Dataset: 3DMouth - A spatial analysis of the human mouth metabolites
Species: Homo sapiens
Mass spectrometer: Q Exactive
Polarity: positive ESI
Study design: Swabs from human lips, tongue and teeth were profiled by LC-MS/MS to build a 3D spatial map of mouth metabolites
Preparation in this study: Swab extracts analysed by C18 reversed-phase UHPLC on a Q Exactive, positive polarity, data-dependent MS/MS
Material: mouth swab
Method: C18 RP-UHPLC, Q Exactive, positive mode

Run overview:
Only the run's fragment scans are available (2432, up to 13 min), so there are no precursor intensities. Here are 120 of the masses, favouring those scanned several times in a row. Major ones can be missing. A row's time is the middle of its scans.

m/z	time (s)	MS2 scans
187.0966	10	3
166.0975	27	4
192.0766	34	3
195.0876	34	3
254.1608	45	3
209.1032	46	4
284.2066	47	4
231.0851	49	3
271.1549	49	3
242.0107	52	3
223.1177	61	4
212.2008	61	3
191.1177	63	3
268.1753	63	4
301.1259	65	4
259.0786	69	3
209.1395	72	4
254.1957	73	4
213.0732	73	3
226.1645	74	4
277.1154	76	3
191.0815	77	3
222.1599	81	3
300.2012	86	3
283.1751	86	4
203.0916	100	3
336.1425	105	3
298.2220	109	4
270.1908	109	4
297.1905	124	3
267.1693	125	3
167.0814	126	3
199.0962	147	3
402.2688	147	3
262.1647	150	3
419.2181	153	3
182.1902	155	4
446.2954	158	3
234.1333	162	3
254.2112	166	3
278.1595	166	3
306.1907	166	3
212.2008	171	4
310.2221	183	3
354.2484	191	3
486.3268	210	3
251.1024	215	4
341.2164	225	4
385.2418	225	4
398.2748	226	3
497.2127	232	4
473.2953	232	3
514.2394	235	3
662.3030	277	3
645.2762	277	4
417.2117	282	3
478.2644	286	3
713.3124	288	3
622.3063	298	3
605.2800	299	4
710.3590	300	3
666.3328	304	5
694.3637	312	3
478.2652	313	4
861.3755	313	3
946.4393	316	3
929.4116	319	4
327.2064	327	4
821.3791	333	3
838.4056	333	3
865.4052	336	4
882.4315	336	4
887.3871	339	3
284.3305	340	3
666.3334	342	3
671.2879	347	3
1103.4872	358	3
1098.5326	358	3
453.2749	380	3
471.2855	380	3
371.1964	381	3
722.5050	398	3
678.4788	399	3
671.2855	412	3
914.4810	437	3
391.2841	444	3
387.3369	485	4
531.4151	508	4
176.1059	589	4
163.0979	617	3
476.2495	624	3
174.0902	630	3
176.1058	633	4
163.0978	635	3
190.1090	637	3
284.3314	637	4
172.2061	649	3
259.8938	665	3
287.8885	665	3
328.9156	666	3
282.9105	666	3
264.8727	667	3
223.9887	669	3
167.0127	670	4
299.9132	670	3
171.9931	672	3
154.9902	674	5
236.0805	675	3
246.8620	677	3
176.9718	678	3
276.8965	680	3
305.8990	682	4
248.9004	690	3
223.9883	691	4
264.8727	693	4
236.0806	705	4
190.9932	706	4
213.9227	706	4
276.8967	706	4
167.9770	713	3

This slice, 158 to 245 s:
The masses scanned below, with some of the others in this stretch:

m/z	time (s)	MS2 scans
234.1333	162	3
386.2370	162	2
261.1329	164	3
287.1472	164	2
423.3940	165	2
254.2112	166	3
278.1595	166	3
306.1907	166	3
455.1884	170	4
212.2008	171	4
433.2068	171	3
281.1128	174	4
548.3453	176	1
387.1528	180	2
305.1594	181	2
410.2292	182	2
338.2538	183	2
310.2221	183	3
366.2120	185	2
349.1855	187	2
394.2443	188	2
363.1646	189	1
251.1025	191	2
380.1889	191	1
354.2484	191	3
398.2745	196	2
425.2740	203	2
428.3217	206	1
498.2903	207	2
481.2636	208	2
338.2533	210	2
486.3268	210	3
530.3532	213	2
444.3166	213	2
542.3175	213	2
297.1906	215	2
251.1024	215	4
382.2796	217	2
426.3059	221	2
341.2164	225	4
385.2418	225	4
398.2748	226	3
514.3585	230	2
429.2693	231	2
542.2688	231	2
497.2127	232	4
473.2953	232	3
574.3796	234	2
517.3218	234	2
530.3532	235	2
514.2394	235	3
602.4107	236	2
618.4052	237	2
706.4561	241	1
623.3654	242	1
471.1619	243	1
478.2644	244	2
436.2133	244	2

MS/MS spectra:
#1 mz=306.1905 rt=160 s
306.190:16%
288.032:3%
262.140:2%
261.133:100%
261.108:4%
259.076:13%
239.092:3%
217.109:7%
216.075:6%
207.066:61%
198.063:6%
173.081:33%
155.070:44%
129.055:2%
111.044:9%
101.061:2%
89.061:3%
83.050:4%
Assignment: Ion formula probably C15H24N5O2+. This ion alone may not settle the call.
Peak formulas, by exact mass:
m/z 306.190 C15H24N5O2+ (precursor)
m/z 261.133 C13H17N4O2+ (C2H7N lost)
m/z 217.109 C11H13N4O+ (C4H11NO lost)
m/z 111.044 C6H7O2+ (C9H17N5 lost)
m/z 83.050 C5H7O+

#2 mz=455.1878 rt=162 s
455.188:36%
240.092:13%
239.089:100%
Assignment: Ion formula probably C20H32NaO10+. This ion alone may not settle the call.

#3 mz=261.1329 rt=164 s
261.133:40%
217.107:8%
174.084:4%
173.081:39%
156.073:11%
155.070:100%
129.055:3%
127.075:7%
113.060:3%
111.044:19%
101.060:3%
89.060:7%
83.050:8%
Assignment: Reads as magnesium adduct ion (MgC12H19N3O2+).

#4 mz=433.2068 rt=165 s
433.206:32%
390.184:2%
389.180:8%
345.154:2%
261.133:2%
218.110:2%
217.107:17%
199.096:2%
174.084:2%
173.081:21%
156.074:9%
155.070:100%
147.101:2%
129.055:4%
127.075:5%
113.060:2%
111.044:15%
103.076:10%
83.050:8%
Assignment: [M+H]+ of C20H32O10; best candidate, uncertain: 1,4,7,14,17,20-hexaoxacyclohexacosane-8,13,21,26-tetrone, O=C1CCCCC(=O)OCCOCCOC(=O)CCCCC(=O)OCCOCCO1. Likely class: Carboxylic acids and derivatives.
Peak formulas, by exact mass:
m/z 433.206 C20H33O10+ (precursor)
m/z 389.180 C18H29O9+ (C2H4O lost)
m/z 217.107 C10H17O5+
m/z 129.055 C6H9O3+
m/z 127.075 C7H11O2+
m/z 111.044 C6H7O2+
m/z 103.076 C5H11O2+
m/z 83.050 C5H7O+
Candidates for C20H32O10 [M+H]+, with the chance of each:
1,4,7,14,17,20-hexaoxacyclohexacosane-8,13,21,26-tetrone, O=C1CCCCC(=O)OCCOCCOC(=O)CCCCC(=O)OCCOCCO1: 0.67
none of these: 0.33

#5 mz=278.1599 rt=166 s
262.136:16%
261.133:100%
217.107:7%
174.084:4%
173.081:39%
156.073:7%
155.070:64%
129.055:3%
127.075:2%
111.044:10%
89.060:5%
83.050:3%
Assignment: [M+NH4]+ of C12H20O6; best candidate, uncertain: 1,4,7,10-tetraoxacyclohexadecane-11,16-dione, O=C1CCCCC(=O)OCCOCCOCCO1.
Peak formulas, by exact mass:
m/z 261.133 C12H21O6+ (NH3 lost)
m/z 217.107 C10H17O5+ (C2H7NO lost)
m/z 111.044 C6H7O2+
m/z 89.060 C4H9O2+ (C8H15NO4 lost)
Candidates for C12H20O6 [M+NH4]+, with the chance of each:
1,4,7,10-tetraoxacyclohexadecane-11,16-dione, O=C1CCCCC(=O)OCCOCCOCCO1: 0.61
none of these: 0.39

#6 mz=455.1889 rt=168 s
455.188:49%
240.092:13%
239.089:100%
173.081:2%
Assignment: Ion formula probably C20H32NaO10+. This ion alone may not settle the call.

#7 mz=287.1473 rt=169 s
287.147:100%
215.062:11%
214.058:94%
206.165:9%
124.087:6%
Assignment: Ion formula probably C13H20N4NaO2+. This ion alone may not settle the call.
Peak formulas, by exact mass:
m/z 287.147 C13H20N4NaO2+ (precursor)
m/z 214.058 C9H9N3NaO2+ (C4H11N lost)
m/z 206.165 C12H20N3+ (CNNaO2 lost)

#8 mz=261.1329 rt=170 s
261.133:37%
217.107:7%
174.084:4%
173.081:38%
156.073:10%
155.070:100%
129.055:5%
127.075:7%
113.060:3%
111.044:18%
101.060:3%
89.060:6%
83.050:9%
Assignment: Reads as magnesium adduct ion (MgC12H19N3O2+).

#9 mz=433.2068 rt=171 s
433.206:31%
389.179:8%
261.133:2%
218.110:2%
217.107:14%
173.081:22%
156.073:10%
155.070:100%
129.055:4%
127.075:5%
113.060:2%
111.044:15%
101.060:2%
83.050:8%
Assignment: [M+H]+ of C20H32O10; best candidate, uncertain: 1,4,7,14,17,20-hexaoxacyclohexacosane-8,13,21,26-tetrone, O=C1CCCCC(=O)OCCOCCOC(=O)CCCCC(=O)OCCOCCO1. Likely class: Carboxylic acids and derivatives.
Peak formulas, by exact mass:
m/z 433.206 C20H33O10+ (precursor)
m/z 389.179 C18H29O9+ (C2H4O lost)
m/z 217.107 C10H17O5+
m/z 129.055 C6H9O3+
m/z 127.075 C7H11O2+
m/z 111.044 C6H7O2+
m/z 83.050 C5H7O+
Candidates for C20H32O10 [M+H]+, with the chance of each:
1,4,7,14,17,20-hexaoxacyclohexacosane-8,13,21,26-tetrone, O=C1CCCCC(=O)OCCOCCOC(=O)CCCCC(=O)OCCOCCO1: 0.67
none of these: 0.33

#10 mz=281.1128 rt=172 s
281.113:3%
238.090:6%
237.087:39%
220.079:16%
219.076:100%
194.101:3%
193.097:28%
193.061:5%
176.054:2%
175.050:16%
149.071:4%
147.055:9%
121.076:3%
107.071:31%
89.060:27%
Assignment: Tentative formulas, best first: C13H17N2O5+, score 0.68. The first would be C13H16N2O5 as [M+H]+. Assuming C13H17N2O5+: peaks explained: 237.087 C11H13N2O4+, 219.076 C11H11N2O3+, 193.097 C10H13N2O2+, 193.061 C9H9N2O3+, 175.050 C9H7N2O2+, 149.071 C8H9N2O+, 147.055 C8H7N2O+, 107.071 C4H11O3+, 89.060 C4H9O2+. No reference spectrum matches.

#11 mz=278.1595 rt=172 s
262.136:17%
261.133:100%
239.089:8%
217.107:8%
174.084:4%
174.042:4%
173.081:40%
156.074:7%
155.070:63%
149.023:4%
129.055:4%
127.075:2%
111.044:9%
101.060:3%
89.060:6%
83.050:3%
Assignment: [M+NH4]+ of C12H20O6; best candidate, uncertain: 1,4,7,10-tetraoxacyclohexadecane-11,16-dione, O=C1CCCCC(=O)OCCOCCOCCO1.
Peak formulas, by exact mass:
m/z 261.133 C12H21O6+ (NH3 lost)
m/z 217.107 C10H17O5+ (C2H7NO lost)
m/z 149.023 C8H5O3+
m/z 111.044 C6H7O2+
m/z 89.060 C4H9O2+ (C8H15NO4 lost)
Candidates for C12H20O6 [M+NH4]+, with the chance of each:
1,4,7,10-tetraoxacyclohexadecane-11,16-dione, O=C1CCCCC(=O)OCCOCCOCCO1: 0.61
none of these: 0.39

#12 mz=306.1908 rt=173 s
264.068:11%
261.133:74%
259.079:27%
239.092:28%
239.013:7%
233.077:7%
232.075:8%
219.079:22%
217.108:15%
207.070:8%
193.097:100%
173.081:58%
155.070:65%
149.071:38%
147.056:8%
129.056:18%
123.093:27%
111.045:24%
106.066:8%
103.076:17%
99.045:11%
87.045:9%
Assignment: Ion formula probably C14H28NO6+. A better scan would help confirm this.
Peak formulas, by exact mass:
m/z 261.133 C12H21O6+ (C2H7N lost)
m/z 217.108 C10H17O5+ (C4H11NO lost)
m/z 129.056 C6H9O3+ (C8H19NO3 lost)
m/z 111.045 C6H7O2+
m/z 103.076 C5H11O2+
m/z 99.045 C5H7O2+
m/z 87.045 C4H7O2+

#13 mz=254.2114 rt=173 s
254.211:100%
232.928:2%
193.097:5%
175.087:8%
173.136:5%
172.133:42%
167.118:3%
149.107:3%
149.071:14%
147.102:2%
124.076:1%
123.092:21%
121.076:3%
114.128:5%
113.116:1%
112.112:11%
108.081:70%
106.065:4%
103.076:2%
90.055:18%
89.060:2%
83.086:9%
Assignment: Composition C15H28NO2+; not identified further. A better scan would help confirm this.
Peak formulas, by exact mass:
m/z 254.211 C15H28NO2+ (precursor)
m/z 172.133 C9H18NO2+ (C6H10 lost)
m/z 114.128 C7H16N+ (C8H12O2 lost)
m/z 112.112 C7H14N+ (C8H14O2 lost)
m/z 108.081 C7H10N+ (C8H18O2 lost)
m/z 106.065 C7H8N+
m/z 90.055 C3H8NO2+ (C12H20 lost)
m/z 83.086 C6H11+ (C9H17NO2 lost)

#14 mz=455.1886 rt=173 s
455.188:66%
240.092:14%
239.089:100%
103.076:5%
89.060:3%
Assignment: Ion formula probably C20H32NaO10+. This ion alone may not settle the call.
Peak formulas, by exact mass:
m/z 455.188 C20H32NaO10+ (precursor)
m/z 103.076 C5H11O2+

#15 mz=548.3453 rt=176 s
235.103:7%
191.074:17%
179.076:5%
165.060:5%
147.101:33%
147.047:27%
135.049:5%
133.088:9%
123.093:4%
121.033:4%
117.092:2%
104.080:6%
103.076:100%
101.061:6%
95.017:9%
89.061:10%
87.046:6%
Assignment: Ion formula probably C24H54NO10S+.
Peak formulas, by exact mass:
m/z 191.074 C8H15O3S+
m/z 179.076 C7H15O3S+
m/z 165.060 C6H13O3S+
m/z 147.101 C7H15O3+
m/z 147.047 C6H11O2S+
m/z 135.049 C5H11O2S+
m/z 103.076 C5H11O2+
m/z 101.061 C5H9O2+
m/z 95.017 C2H7O2S+
m/z 89.061 C4H9O2+
m/z 87.046 C4H7O2+

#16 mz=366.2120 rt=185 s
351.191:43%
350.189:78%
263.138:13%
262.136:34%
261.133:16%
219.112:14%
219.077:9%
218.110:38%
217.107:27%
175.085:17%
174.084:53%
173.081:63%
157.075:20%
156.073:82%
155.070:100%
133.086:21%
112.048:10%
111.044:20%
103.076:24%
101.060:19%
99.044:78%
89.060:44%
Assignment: Ion formula probably C16H32NO8+.
Peak formulas, by exact mass:
m/z 261.133 C12H21O6+ (C4H11NO2 lost)
m/z 217.107 C10H17O5+ (C6H15NO3 lost)
m/z 111.044 C6H7O2+
m/z 103.076 C5H11O2+
m/z 101.060 C5H9O2+
m/z 99.044 C5H7O2+
m/z 89.060 C4H9O2+

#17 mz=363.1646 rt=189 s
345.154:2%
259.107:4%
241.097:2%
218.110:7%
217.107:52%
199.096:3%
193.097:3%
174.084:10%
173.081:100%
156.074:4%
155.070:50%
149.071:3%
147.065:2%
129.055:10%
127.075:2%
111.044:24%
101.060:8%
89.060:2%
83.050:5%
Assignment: [M+H]+ of C16H26O9; best candidate, uncertain: O=C(O)CCCCC(=O)OCCOCCOC(=O)CCCCC(=O)O. Likely class: Carboxylic acids and derivatives.
Peak formulas, by exact mass:
m/z 217.107 C10H17O5+ (C6H10O4 lost)
m/z 129.055 C6H9O3+
m/z 111.044 C6H7O2+
m/z 101.060 C5H9O2+
m/z 83.050 C5H7O+
Candidates for C16H26O9 [M+H]+, with the chance of each:
O=C(O)CCCCC(=O)OCCOCCOC(=O)CCCCC(=O)O: 0.57
none of these: 0.43

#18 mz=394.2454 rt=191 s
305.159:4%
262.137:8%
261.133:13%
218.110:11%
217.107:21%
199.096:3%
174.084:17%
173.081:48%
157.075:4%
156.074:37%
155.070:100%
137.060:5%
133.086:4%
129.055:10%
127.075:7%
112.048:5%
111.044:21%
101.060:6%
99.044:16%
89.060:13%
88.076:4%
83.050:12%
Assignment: Ion formula probably C18H36NO8+. A better scan would help confirm this.
Peak formulas, by exact mass:
m/z 305.159 C14H25O7+ (C4H11NO lost)
m/z 261.133 C12H21O6+ (C6H15NO2 lost)
m/z 217.107 C10H17O5+ (C8H19NO3 lost)
m/z 137.060 C8H9O2+
m/z 129.055 C6H9O3+
m/z 127.075 C7H11O2+
m/z 111.044 C6H7O2+
m/z 101.060 C5H9O2+
m/z 99.044 C5H7O2+
m/z 89.060 C4H9O2+
m/z 83.050 C5H7O+

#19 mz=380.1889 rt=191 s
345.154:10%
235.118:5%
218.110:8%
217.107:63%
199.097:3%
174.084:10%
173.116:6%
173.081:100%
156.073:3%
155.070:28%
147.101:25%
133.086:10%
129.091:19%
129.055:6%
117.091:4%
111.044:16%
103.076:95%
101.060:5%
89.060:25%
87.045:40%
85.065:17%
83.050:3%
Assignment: Comes out with scan 17, and the two masses fit one molecule, C16H26O9, as [M+H]+ there and [M+NH4]+ here. Tentatively O=C(O)CCCCC(=O)OCCOCCOC(=O)CCCCC(=O)O or a related isomer (C16H26O9, [M+NH4]+).
Peak formulas, by exact mass:
m/z 345.154 C16H25O8+ (H2O + NH3 lost)
m/z 235.118 C10H19O6+ (C6H11NO3 lost)
m/z 217.107 C10H17O5+ (C6H13NO4 lost)
m/z 147.101 C7H15O3+
m/z 129.091 C7H13O2+
m/z 129.055 C6H9O3+
m/z 117.091 C6H13O2+
m/z 111.044 C6H7O2+
m/z 103.076 C5H11O2+
m/z 101.060 C5H9O2+
m/z 89.060 C4H9O2+
m/z 87.045 C4H7O2+
m/z 85.065 C5H9O+
Candidates for C16H26O9 [M+NH4]+, with the chance of each:
O=C(O)CCCCC(=O)OCCOCCOC(=O)CCCCC(=O)O: 0.27
none of these: 0.73

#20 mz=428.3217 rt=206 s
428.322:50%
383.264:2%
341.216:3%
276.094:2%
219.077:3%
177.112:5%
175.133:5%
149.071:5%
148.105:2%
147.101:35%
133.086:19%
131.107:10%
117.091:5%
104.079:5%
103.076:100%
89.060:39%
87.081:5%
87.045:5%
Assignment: Ion C20H46NO8+, likely [M+NH4]+ of C20H42O8; structure open. Likely class: Organooxygen compounds.
Peak formulas, by exact mass:
m/z 428.322 C20H46NO8+ (precursor)
m/z 177.112 C8H17O4+
m/z 175.133 C9H19O3+
m/z 147.101 C7H15O3+
m/z 131.107 C7H15O2+
m/z 117.091 C6H13O2+
m/z 103.076 C5H11O2+
m/z 89.060 C4H9O2+
m/z 87.081 C5H11O+
m/z 87.045 C4H7O2+
Candidates for C20H42O8 [M+NH4]+, with the chance of each:
CCC(C)COCCOCCOCCOCCOCCOCCOCCOC: 0.19
CCCCCOCCOCCOCCOCCOCCOCCOCCOC: 0.15
CC(C)OCCOCCOCCOCCOCCOCCOCCOC(C)C: 0.10
none of these: 0.56

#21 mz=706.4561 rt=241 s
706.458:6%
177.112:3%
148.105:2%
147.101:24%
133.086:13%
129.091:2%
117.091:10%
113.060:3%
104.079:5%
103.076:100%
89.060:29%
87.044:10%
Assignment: Ion formula probably C32H68NO15+.
Peak formulas, by exact mass:
m/z 706.458 C32H68NO15+ (precursor)
m/z 147.101 C7H15O3+
m/z 117.091 C6H13O2+
m/z 103.076 C5H11O2+
m/z 89.060 C4H9O2+
m/z 87.044 C4H7O2+

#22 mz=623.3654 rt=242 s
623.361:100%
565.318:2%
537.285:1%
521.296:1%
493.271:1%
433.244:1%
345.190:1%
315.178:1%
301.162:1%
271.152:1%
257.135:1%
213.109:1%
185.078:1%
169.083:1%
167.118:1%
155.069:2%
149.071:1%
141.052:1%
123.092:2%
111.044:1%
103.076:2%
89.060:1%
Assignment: Ion formula probably C28H56NaO13+.
Peak formulas, by exact mass:
m/z 623.361 C28H56NaO13+ (precursor)
m/z 537.285 C23H46NaO12+ (C5H10O lost)
m/z 433.244 C19H38NaO9+ (C9H18O4 lost)
m/z 345.190 C15H30NaO7+
m/z 213.109 C9H18NaO4+
m/z 185.078 C7H14NaO4+
m/z 169.083 C7H14NaO3+
m/z 141.052 C5H10NaO3+
m/z 103.076 C5H11O2+
m/z 89.060 C4H9O2+
Candidates for C28H56O13 [M+Na]+, with the chance of each:
C=CCOCCOCCOCCOCCOCCOCCOCCOCCOCCOCCOCCOCCOC: 0.18
none of these: 0.82

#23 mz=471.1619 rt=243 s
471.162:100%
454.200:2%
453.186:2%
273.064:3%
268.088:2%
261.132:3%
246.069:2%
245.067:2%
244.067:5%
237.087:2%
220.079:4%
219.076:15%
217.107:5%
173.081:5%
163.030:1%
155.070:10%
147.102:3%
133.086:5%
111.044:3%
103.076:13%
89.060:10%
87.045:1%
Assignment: Ion formula probably C20H32KO10+. This ion alone may not settle the call.
Peak formulas, by exact mass:
m/z 471.162 C20H32KO10+ (precursor)
m/z 273.064 C11H13O8+ (C9H19KO2 lost)
m/z 261.132 C12H21O6+
m/z 245.067 C10H13O7+
m/z 217.107 C10H17O5+
m/z 147.102 C7H15O3+
m/z 111.044 C6H7O2+
m/z 103.076 C5H11O2+
m/z 89.060 C4H9O2+
m/z 87.045 C4H7O2+

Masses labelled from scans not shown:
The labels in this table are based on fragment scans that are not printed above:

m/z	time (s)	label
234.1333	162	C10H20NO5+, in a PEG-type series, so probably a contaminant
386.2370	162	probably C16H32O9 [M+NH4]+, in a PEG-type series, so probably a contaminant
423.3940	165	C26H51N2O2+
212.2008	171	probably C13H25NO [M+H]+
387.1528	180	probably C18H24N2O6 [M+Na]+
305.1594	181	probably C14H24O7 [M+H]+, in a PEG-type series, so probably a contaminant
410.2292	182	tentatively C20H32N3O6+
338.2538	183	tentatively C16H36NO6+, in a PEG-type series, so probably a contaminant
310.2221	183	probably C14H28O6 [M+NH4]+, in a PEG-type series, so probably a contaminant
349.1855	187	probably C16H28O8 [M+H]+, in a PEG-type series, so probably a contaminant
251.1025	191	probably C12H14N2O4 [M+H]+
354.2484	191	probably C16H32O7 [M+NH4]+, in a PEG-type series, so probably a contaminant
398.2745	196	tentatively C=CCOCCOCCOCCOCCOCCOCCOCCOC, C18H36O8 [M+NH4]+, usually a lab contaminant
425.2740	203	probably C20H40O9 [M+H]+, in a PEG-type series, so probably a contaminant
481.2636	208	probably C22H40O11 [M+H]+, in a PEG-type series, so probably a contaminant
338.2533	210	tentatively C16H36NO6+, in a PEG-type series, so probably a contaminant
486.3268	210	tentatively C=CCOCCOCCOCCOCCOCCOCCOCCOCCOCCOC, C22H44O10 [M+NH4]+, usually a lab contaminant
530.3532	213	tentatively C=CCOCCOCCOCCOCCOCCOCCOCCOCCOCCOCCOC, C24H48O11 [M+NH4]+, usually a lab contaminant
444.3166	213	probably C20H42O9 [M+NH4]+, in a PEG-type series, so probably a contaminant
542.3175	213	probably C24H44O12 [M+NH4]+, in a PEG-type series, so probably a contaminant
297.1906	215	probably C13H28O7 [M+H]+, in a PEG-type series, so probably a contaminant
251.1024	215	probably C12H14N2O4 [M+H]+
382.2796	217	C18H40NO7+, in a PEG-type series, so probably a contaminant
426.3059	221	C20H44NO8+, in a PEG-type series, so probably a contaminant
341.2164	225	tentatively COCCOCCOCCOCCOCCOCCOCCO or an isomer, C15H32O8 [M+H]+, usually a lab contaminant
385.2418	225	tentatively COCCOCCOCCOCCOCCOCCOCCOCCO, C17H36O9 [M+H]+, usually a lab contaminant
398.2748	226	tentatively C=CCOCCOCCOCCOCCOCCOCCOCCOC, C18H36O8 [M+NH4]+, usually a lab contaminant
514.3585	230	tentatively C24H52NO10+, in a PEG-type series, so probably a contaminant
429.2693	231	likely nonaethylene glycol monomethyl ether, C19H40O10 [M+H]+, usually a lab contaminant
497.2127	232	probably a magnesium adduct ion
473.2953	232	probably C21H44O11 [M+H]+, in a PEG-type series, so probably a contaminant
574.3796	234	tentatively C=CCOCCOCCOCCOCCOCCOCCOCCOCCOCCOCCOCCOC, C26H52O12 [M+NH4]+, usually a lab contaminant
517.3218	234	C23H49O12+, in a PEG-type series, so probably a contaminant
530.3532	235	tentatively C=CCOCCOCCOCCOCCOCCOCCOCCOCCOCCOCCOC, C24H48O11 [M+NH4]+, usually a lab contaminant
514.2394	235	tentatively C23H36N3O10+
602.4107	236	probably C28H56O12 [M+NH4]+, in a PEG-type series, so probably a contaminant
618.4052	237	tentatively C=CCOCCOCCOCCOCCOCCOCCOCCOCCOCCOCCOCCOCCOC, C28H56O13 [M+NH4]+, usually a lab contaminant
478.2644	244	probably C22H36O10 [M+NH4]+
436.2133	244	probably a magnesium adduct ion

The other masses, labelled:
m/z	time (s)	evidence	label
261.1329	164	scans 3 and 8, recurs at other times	probably a magnesium adduct ion (perhaps background, or a peak's tail)
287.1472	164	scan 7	tentatively C13H20N4NaO2+
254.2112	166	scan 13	probably C15H28NO2+
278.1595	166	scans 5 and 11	tentatively 1,4,7,10-tetraoxacyclohexadecane-11,16-dione, C12H20O6 [M+NH4]+, usually a lab contaminant
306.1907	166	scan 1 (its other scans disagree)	tentatively C15H24N5O2+
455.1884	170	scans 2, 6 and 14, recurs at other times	tentatively C20H32NaO10+ (perhaps background, or a peak's tail)
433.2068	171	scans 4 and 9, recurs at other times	tentatively 1,4,7,14,17,20-hexaoxacyclohexacosane-8,13,21,26-tetrone, C20H32O10 [M+H]+, usually a lab contaminant (perhaps background, or a peak's tail)
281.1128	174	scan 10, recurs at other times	unlabelled (perhaps background, or a peak's tail)
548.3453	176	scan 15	tentatively C24H54NO10S+
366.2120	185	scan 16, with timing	probably [M+NH4]+ of the molecule that gives 349.1855 (C16H28O8), in a PEG-type series, so probably a contaminant
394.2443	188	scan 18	tentatively C18H36NO8+, in a PEG-type series, so probably a contaminant
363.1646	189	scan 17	tentatively O=C(O)CCCCC(=O)OCCOCCOC(=O)CCCCC(=O)O, C16H26O9 [M+H]+, usually a lab contaminant
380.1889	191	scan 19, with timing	probably [M+NH4]+ of the molecule that gives 363.1646 (tentatively O=C(O)CCCCC(=O)OCCOCCOC(=O)CCCCC(=O)O), usually a lab contaminant
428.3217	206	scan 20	probably C20H42O8 [M+NH4]+
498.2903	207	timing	probably [M+NH4]+ of the molecule that gives 481.2636 (C22H40O11), in a PEG-type series, so probably a contaminant
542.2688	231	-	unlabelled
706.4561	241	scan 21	tentatively C32H68NO15+, in a PEG-type series, so probably a contaminant
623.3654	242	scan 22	tentatively C28H56NaO13+
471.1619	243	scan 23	tentatively C20H32KO10+

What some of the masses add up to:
- At 187 s, 2 masses probably come from one molecule, C16H28O8, in a PEG-type series, so probably a contaminant: 349.1855 [M+H]+ and 366.2120 [M+NH4]+.
- At 189 s, 2 masses probably come from one molecule, tentatively O=C(O)CCCCC(=O)OCCOCCOC(=O)CCCCC(=O)O (C16H26O9), usually a lab contaminant: 363.1646 [M+H]+ and 380.1889 [M+NH4]+.
- At 208 s, 2 masses probably come from one molecule, C22H40O11, in a PEG-type series, so probably a contaminant: 481.2636 [M+H]+ and 498.2903 [M+NH4]+.